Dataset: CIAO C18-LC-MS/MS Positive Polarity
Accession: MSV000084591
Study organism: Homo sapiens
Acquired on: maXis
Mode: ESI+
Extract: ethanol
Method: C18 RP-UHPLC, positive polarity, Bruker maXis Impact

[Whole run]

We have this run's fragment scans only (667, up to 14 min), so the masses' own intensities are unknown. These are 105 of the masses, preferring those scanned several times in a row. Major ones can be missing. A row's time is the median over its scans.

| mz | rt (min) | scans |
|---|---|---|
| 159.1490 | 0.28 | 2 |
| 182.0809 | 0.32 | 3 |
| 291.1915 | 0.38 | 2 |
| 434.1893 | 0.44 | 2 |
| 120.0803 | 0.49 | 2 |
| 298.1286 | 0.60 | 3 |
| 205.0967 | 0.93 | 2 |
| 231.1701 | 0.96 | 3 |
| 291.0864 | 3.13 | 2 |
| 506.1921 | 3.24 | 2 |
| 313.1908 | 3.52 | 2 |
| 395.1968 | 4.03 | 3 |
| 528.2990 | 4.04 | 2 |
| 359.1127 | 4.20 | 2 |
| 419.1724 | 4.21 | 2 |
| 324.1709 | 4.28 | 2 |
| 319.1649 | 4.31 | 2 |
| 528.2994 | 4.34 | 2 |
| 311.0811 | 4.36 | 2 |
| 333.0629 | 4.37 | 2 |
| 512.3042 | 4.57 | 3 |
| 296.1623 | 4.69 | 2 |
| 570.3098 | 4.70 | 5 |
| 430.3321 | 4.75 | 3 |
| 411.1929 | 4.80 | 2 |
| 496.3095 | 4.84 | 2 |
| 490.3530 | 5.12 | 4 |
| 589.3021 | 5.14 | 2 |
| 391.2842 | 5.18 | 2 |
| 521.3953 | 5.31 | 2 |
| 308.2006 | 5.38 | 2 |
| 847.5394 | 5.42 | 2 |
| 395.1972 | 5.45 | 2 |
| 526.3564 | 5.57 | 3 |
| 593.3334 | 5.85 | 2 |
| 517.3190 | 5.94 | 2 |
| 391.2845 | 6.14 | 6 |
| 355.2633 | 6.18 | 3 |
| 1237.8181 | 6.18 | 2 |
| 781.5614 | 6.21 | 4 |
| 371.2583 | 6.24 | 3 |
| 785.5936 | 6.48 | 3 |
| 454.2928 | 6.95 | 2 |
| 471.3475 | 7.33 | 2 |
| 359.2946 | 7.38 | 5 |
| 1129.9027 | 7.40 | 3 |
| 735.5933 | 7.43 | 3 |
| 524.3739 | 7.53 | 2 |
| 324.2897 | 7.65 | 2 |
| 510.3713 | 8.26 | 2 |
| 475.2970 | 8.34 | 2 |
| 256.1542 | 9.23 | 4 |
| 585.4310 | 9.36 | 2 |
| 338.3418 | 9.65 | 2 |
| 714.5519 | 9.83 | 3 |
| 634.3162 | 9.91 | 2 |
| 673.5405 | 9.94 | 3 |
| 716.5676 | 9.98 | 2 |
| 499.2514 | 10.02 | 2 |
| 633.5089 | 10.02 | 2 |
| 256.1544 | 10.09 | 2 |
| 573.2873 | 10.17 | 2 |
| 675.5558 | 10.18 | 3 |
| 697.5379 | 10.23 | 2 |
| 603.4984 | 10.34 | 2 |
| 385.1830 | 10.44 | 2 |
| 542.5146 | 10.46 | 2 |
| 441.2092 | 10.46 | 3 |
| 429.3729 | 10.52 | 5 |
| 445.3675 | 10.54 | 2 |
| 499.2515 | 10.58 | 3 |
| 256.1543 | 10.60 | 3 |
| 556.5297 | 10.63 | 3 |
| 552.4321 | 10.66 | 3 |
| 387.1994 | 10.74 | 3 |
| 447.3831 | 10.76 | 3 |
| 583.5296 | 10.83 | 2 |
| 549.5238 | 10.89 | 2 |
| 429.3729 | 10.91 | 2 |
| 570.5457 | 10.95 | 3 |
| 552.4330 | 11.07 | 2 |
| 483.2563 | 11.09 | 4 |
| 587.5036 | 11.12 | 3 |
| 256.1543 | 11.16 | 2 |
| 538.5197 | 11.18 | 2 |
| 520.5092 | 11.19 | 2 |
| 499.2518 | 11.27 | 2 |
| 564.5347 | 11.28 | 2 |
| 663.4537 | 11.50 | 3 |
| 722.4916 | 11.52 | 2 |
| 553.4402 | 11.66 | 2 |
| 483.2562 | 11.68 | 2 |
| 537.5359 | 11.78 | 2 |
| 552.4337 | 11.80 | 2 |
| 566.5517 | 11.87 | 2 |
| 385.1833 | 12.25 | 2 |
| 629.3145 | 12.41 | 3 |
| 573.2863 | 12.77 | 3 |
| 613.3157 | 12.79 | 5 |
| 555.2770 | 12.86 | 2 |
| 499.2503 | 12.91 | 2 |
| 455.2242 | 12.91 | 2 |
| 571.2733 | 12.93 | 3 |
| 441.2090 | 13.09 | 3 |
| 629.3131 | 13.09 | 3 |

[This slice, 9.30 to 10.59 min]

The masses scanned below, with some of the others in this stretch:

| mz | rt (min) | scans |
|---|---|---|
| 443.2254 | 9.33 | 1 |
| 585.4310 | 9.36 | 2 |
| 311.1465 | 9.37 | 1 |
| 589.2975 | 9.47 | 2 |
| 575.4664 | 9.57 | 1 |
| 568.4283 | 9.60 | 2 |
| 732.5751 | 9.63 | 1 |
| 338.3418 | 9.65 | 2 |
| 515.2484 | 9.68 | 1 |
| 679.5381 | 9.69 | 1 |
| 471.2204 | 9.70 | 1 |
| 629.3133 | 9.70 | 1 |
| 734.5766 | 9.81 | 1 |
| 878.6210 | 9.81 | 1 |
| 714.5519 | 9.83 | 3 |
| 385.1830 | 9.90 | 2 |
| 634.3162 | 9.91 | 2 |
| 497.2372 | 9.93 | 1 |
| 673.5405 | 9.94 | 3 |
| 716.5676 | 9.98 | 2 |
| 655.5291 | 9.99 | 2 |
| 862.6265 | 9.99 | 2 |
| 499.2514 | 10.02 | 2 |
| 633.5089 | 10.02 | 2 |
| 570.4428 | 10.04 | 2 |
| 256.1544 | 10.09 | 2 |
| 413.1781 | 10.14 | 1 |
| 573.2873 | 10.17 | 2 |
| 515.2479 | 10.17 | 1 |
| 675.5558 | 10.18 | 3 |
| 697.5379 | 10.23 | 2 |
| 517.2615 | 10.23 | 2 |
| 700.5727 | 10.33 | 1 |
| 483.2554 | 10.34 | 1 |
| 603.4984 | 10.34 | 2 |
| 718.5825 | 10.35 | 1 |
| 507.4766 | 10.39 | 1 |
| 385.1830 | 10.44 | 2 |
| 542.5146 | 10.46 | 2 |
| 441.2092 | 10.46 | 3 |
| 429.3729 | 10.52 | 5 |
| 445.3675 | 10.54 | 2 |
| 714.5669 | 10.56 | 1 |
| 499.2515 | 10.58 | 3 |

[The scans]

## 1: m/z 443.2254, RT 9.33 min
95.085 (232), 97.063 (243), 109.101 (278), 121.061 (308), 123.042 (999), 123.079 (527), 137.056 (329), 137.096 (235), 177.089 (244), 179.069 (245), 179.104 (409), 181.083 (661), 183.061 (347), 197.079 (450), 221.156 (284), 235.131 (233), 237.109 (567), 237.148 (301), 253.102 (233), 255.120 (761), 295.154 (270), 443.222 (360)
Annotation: C20H36NaO9+; most likely C20H36O9 as [M+Na]+. No structure assigned.
Peak assignments: 95.085 = C7H11+; 97.063 = C4H10NaO+; 109.101 = C8H13+; 137.096 = C9H13O+; 177.089 = C9H14NaO2+; 179.104 = C9H16NaO2+; 181.083 = C8H14NaO3+; 183.061 = C7H12NaO4+; 197.079 = C10H13O4+; 235.131 = C12H20NaO3+; 237.109 = C11H18NaO4+; 237.148 = C14H21O3+; 255.120 = C11H20NaO5+; 443.222 = C20H36NaO9+ (precursor)

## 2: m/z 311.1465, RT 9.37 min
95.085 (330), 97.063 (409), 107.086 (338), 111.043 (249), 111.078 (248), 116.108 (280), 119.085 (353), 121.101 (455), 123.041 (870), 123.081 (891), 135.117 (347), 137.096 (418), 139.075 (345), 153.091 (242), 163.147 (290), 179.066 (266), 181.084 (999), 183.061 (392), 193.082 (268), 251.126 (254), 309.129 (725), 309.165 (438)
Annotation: Ion formula probably C14H24NaO6+.
Peak assignments: 95.085 = C7H11+; 97.063 = C4H10NaO+; 111.078 = C5H12NaO+; 119.085 = C9H11+; 135.117 = C10H15+; 137.096 = C9H13O+; 139.075 = C8H11O2+; 153.091 = C9H13O2+; 163.147 = C12H19+; 183.061 = C7H12NaO4+; 251.126 = C12H20NaO4+ loss of C2H4O2

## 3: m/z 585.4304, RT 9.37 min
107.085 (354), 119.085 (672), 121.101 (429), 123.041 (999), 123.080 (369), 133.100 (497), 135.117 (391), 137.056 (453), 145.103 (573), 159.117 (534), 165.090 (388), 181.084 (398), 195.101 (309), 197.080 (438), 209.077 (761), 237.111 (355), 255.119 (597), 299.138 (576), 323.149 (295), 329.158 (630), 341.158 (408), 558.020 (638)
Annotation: C40H57O3+; most likely C40H56O3 as [M+H]+. No structure assigned. Much of the strong signal is not assigned to this ion.

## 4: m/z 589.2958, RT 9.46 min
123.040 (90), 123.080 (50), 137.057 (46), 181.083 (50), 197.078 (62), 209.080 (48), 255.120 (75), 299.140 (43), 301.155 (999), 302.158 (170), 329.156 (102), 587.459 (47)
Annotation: Unknown.

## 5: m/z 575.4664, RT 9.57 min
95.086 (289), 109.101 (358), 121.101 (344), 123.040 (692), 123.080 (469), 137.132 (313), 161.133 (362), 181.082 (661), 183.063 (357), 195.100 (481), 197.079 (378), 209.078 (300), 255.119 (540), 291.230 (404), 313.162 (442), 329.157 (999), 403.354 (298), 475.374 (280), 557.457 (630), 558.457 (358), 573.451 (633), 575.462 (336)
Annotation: Small ions: 137.132 C10H17+, 109.101 C8H13+.

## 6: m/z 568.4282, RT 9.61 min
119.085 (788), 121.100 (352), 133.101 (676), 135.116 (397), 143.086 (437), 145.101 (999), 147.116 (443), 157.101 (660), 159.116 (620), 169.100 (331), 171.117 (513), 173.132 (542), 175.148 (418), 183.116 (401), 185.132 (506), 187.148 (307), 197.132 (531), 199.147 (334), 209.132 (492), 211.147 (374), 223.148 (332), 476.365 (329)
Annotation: Small ions: 173.132 C13H17+, 171.117 C13H15+, 159.116 C12H15+, 147.116 C11H15+, 145.101 C11H13+, 143.086 C11H11+, 135.116 C10H15+, 133.101 C10H13+, 119.085 C9H11+. Ranked ion formulas (unconfirmed): C36H59NO2P+ 0.12.

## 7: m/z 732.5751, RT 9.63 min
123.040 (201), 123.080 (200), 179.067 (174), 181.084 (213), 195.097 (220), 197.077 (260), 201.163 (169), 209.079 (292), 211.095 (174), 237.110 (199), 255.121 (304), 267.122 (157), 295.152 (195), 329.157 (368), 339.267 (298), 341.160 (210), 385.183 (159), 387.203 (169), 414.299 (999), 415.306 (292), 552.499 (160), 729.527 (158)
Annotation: Ion formula probably C44H78NO7+. A better scan would help confirm this.

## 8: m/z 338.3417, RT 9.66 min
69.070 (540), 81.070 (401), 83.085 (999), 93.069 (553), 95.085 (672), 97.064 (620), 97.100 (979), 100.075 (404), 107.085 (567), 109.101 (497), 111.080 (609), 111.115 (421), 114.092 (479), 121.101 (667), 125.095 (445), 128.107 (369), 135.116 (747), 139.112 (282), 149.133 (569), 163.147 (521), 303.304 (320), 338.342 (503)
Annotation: C22H44NO+; most likely C22H43NO as [M+H]+. No structure assigned. Likely class: Fatty Acyls.
Peak assignments: 69.070 = C5H9+; 81.070 = C6H9+; 83.085 = C6H11+; 93.069 = C7H9+; 95.085 = C7H11+; 97.064 = C6H9O+; 97.100 = C7H13+; 100.075 = C5H10NO+; 107.085 = C8H11+; 109.101 = C8H13+; 111.080 = C7H11O+; 114.092 = C6H12NO+; 125.095 = C8H13O+; 128.107 = C7H14NO+; 135.116 = C10H15+; 149.133 = C11H17+; 163.147 = C12H19+; 303.304 = C22H39+ loss of H2O + NH3; 338.342 = C22H44NO+ (precursor)

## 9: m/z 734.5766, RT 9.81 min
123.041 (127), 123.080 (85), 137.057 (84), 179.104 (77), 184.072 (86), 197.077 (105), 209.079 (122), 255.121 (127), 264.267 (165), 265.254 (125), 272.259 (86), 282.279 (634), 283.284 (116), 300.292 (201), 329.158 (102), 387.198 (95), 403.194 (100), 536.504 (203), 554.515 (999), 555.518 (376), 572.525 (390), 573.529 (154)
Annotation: C40H80NO10+; most likely C40H79NO10 as [M+H]+. No structure assigned.
Peak assignments: 255.121 = C13H19O5+; 264.267 = C18H34N+; 282.279 = C18H36NO+; 329.158 = C16H25O7+; 403.194 = C19H31O9+; 536.504 = C34H66NO3+; 554.515 = C34H68NO4+; 572.525 = C34H70NO5+

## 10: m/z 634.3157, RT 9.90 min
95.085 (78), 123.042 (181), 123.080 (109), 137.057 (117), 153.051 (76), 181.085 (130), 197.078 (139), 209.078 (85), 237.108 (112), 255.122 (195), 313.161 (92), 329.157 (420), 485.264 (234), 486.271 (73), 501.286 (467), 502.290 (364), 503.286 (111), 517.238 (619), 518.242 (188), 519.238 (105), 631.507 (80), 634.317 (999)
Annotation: No annotation.

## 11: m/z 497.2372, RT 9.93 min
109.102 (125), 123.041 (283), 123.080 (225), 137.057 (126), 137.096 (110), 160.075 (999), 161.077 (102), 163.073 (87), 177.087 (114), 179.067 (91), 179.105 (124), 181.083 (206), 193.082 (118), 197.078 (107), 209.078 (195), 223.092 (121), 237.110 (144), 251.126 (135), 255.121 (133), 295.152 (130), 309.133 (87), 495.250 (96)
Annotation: Small ions: 137.096 C9H13O+.

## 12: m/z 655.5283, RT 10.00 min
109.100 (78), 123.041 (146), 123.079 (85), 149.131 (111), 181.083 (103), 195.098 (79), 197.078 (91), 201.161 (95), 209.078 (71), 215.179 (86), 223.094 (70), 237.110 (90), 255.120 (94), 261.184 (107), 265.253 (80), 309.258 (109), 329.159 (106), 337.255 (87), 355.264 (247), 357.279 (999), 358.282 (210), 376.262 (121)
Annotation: Ion formula probably C42H71O5+.

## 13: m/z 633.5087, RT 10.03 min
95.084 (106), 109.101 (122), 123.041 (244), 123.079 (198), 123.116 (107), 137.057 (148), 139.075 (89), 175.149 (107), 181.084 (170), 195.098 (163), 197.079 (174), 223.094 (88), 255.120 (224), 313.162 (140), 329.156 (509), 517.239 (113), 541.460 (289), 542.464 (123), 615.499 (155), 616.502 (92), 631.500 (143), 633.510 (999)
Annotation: Ion formula probably C39H69O6+. A better scan would help confirm this.

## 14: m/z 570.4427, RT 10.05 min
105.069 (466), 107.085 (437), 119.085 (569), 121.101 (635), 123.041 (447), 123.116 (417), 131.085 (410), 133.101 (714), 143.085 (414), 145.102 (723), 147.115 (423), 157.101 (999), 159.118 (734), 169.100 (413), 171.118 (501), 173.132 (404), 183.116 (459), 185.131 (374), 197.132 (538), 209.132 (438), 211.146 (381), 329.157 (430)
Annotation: Small ions: 173.132 C13H17+, 157.101 C12H13+, 143.085 C11H11+, 133.101 C10H13+, 131.085 C10H11+, 123.116 C9H15+, 119.085 C9H11+, 107.085 C8H11+, 105.069 C8H9+.

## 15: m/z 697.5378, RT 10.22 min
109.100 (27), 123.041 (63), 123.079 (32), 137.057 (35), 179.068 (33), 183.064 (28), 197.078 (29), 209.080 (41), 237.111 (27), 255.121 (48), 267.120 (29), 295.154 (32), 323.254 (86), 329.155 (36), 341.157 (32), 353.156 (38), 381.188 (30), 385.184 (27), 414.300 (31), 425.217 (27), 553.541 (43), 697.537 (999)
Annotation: Ion formula probably C42H74NaO6+. This ion alone may not settle the call.
Peak assignments: 179.068 = C8H12NaO3+; 183.064 = C9H11O4+; 197.078 = C8H14NaO4+; 237.111 = C13H17O4+; 267.120 = C12H20NaO5+; 295.154 = C16H23O5+; 323.254 = C18H36NaO3+; 697.537 = C42H74NaO6+ (precursor)

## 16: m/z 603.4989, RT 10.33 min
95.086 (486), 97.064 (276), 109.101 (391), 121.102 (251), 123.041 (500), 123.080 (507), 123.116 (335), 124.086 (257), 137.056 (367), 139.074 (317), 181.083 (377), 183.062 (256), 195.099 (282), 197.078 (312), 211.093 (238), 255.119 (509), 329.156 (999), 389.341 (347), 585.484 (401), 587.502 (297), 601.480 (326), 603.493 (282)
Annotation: Small ions: 123.116 C9H15+, 109.101 C8H13+, 95.086 C7H11+.

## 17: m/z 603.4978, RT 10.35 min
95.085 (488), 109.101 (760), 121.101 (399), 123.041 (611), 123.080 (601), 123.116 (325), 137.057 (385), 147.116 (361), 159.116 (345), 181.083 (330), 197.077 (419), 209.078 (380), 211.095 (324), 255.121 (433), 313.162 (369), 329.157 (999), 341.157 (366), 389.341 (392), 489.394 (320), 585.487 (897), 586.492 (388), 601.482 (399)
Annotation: Ion formula probably C38H67O5+.
Peak assignments: 95.085 = C7H11+; 109.101 = C8H13+; 123.116 = C9H15+; 147.116 = C11H15+; 159.116 = C12H15+; 255.121 = C13H19O5+; 389.341 = C26H45O2+; 489.394 = C31H53O4+; 585.487 = C38H65O4+ loss of H2O

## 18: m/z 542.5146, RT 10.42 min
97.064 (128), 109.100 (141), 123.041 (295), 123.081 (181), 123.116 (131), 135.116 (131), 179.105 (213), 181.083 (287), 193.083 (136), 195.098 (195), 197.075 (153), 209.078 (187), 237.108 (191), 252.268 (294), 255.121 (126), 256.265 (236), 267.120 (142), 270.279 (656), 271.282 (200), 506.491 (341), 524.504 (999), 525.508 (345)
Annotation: C33H68NO4+; most likely C33H67NO4 as [M+H]+. No structure assigned.

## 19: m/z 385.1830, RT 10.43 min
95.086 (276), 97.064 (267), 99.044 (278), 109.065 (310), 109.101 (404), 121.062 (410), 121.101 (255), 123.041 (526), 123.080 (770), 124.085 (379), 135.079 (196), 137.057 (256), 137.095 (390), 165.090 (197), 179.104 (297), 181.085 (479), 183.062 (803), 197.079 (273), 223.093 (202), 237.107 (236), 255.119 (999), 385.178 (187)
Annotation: C17H30NaO8+; most likely C17H30O8 as [M+Na]+. No structure assigned. A better scan would help confirm this.
Peak assignments: 95.086 = C7H11+; 97.064 = C6H9O+; 99.044 = C5H7O2+; 109.065 = C7H9O+; 109.101 = C8H13+; 121.062 = C6H10NaO+; 135.079 = C9H11O+; 137.095 = C9H13O+; 165.090 = C10H13O2+; 179.104 = C9H16NaO2+; 181.085 = C10H13O3+; 183.062 = C7H12NaO4+; 197.079 = C8H14NaO4+; 223.093 = C10H16NaO4+; 255.119 = C11H20NaO5+; 385.178 = C17H30NaO8+ (precursor)

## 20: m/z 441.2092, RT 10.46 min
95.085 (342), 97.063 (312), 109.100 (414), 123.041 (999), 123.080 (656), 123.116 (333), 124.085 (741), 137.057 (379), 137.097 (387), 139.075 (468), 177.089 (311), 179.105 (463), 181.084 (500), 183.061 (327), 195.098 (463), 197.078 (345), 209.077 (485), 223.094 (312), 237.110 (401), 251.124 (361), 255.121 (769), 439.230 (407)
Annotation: C20H34NaO9+; most likely C20H34O9 as [M+Na]+. No structure assigned. A better scan would help confirm this.
Peak assignments: 95.085 = C7H11+; 123.116 = C9H15+; 139.075 = C8H11O2+; 177.089 = C9H14NaO2+; 179.105 = C9H16NaO2+; 181.084 = C8H14NaO3+; 183.061 = C7H12NaO4+; 195.098 = C9H16NaO3+; 197.078 = C8H14NaO4+; 223.094 = C10H16NaO4+

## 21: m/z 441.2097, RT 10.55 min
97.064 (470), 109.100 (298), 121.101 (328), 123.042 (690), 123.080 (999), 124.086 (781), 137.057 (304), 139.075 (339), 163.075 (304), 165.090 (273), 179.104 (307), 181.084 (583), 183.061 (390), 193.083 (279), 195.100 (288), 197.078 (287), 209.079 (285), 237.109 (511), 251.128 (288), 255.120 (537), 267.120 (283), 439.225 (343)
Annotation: C20H34NaO9+; most likely C20H34O9 as [M+Na]+. No structure assigned. A better scan would help confirm this.
Peak assignments: 97.064 = C6H9O+; 109.100 = C8H13+; 139.075 = C8H11O2+; 163.075 = C10H11O2+; 165.090 = C10H13O2+; 179.104 = C9H16NaO2+; 193.083 = C9H14NaO3+; 197.078 = C8H14NaO4+; 237.109 = C11H18NaO4+; 251.128 = C14H19O4+; 255.120 = C11H20NaO5+; 267.120 = C12H20NaO5+

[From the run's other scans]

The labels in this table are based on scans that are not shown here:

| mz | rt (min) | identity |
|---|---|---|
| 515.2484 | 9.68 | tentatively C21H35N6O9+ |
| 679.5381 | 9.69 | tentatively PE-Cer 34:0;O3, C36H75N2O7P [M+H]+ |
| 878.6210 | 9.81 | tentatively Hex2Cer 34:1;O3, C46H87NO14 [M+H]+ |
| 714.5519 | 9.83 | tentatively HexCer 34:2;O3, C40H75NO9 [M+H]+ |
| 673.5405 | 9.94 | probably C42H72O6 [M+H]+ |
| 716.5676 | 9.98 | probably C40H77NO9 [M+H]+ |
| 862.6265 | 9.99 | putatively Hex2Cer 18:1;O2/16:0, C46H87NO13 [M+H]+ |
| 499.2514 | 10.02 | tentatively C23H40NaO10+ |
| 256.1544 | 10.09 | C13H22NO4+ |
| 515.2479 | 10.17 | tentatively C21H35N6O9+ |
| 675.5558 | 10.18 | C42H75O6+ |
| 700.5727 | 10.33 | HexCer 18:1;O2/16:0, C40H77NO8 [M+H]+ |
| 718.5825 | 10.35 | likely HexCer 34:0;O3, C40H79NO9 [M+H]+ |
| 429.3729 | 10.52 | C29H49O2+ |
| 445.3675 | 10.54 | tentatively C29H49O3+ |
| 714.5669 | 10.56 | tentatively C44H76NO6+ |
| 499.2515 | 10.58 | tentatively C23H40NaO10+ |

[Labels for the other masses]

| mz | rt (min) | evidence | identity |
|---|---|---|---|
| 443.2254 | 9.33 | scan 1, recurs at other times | probably C20H36O9 [M+Na]+ (perhaps background, or a peak's tail) |
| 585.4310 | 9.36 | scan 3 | probably C40H56O3 [M+H]+ (the spectrum may be mixed) |
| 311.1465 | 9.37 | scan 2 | tentatively C14H24NaO6+ |
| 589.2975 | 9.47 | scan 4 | unassigned |
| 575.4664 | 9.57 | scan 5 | unassigned |
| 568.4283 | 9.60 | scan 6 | unassigned |
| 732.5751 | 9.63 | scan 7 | tentatively C44H78NO7+ |
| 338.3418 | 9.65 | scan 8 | probably C22H43NO [M+H]+ |
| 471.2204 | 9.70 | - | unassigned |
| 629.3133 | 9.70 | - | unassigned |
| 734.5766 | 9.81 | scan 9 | probably C40H79NO10 [M+H]+ |
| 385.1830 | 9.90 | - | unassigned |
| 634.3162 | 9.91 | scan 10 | unassigned |
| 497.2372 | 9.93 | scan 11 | unassigned |
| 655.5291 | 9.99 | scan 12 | tentatively C42H71O5+ |
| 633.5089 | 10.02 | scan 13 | tentatively C39H69O6+ |
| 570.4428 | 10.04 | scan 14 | unassigned |
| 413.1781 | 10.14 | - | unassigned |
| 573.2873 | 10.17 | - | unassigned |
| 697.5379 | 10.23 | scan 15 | tentatively C42H74NaO6+ |
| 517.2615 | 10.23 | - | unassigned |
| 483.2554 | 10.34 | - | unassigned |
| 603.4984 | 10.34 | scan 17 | tentatively C38H67O5+ |
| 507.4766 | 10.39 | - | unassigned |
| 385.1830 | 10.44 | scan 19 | probably C17H30O8 [M+Na]+ |
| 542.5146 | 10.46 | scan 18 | probably C33H67NO4 [M+H]+ |
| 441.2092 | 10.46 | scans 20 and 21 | probably C20H34O9 [M+Na]+ |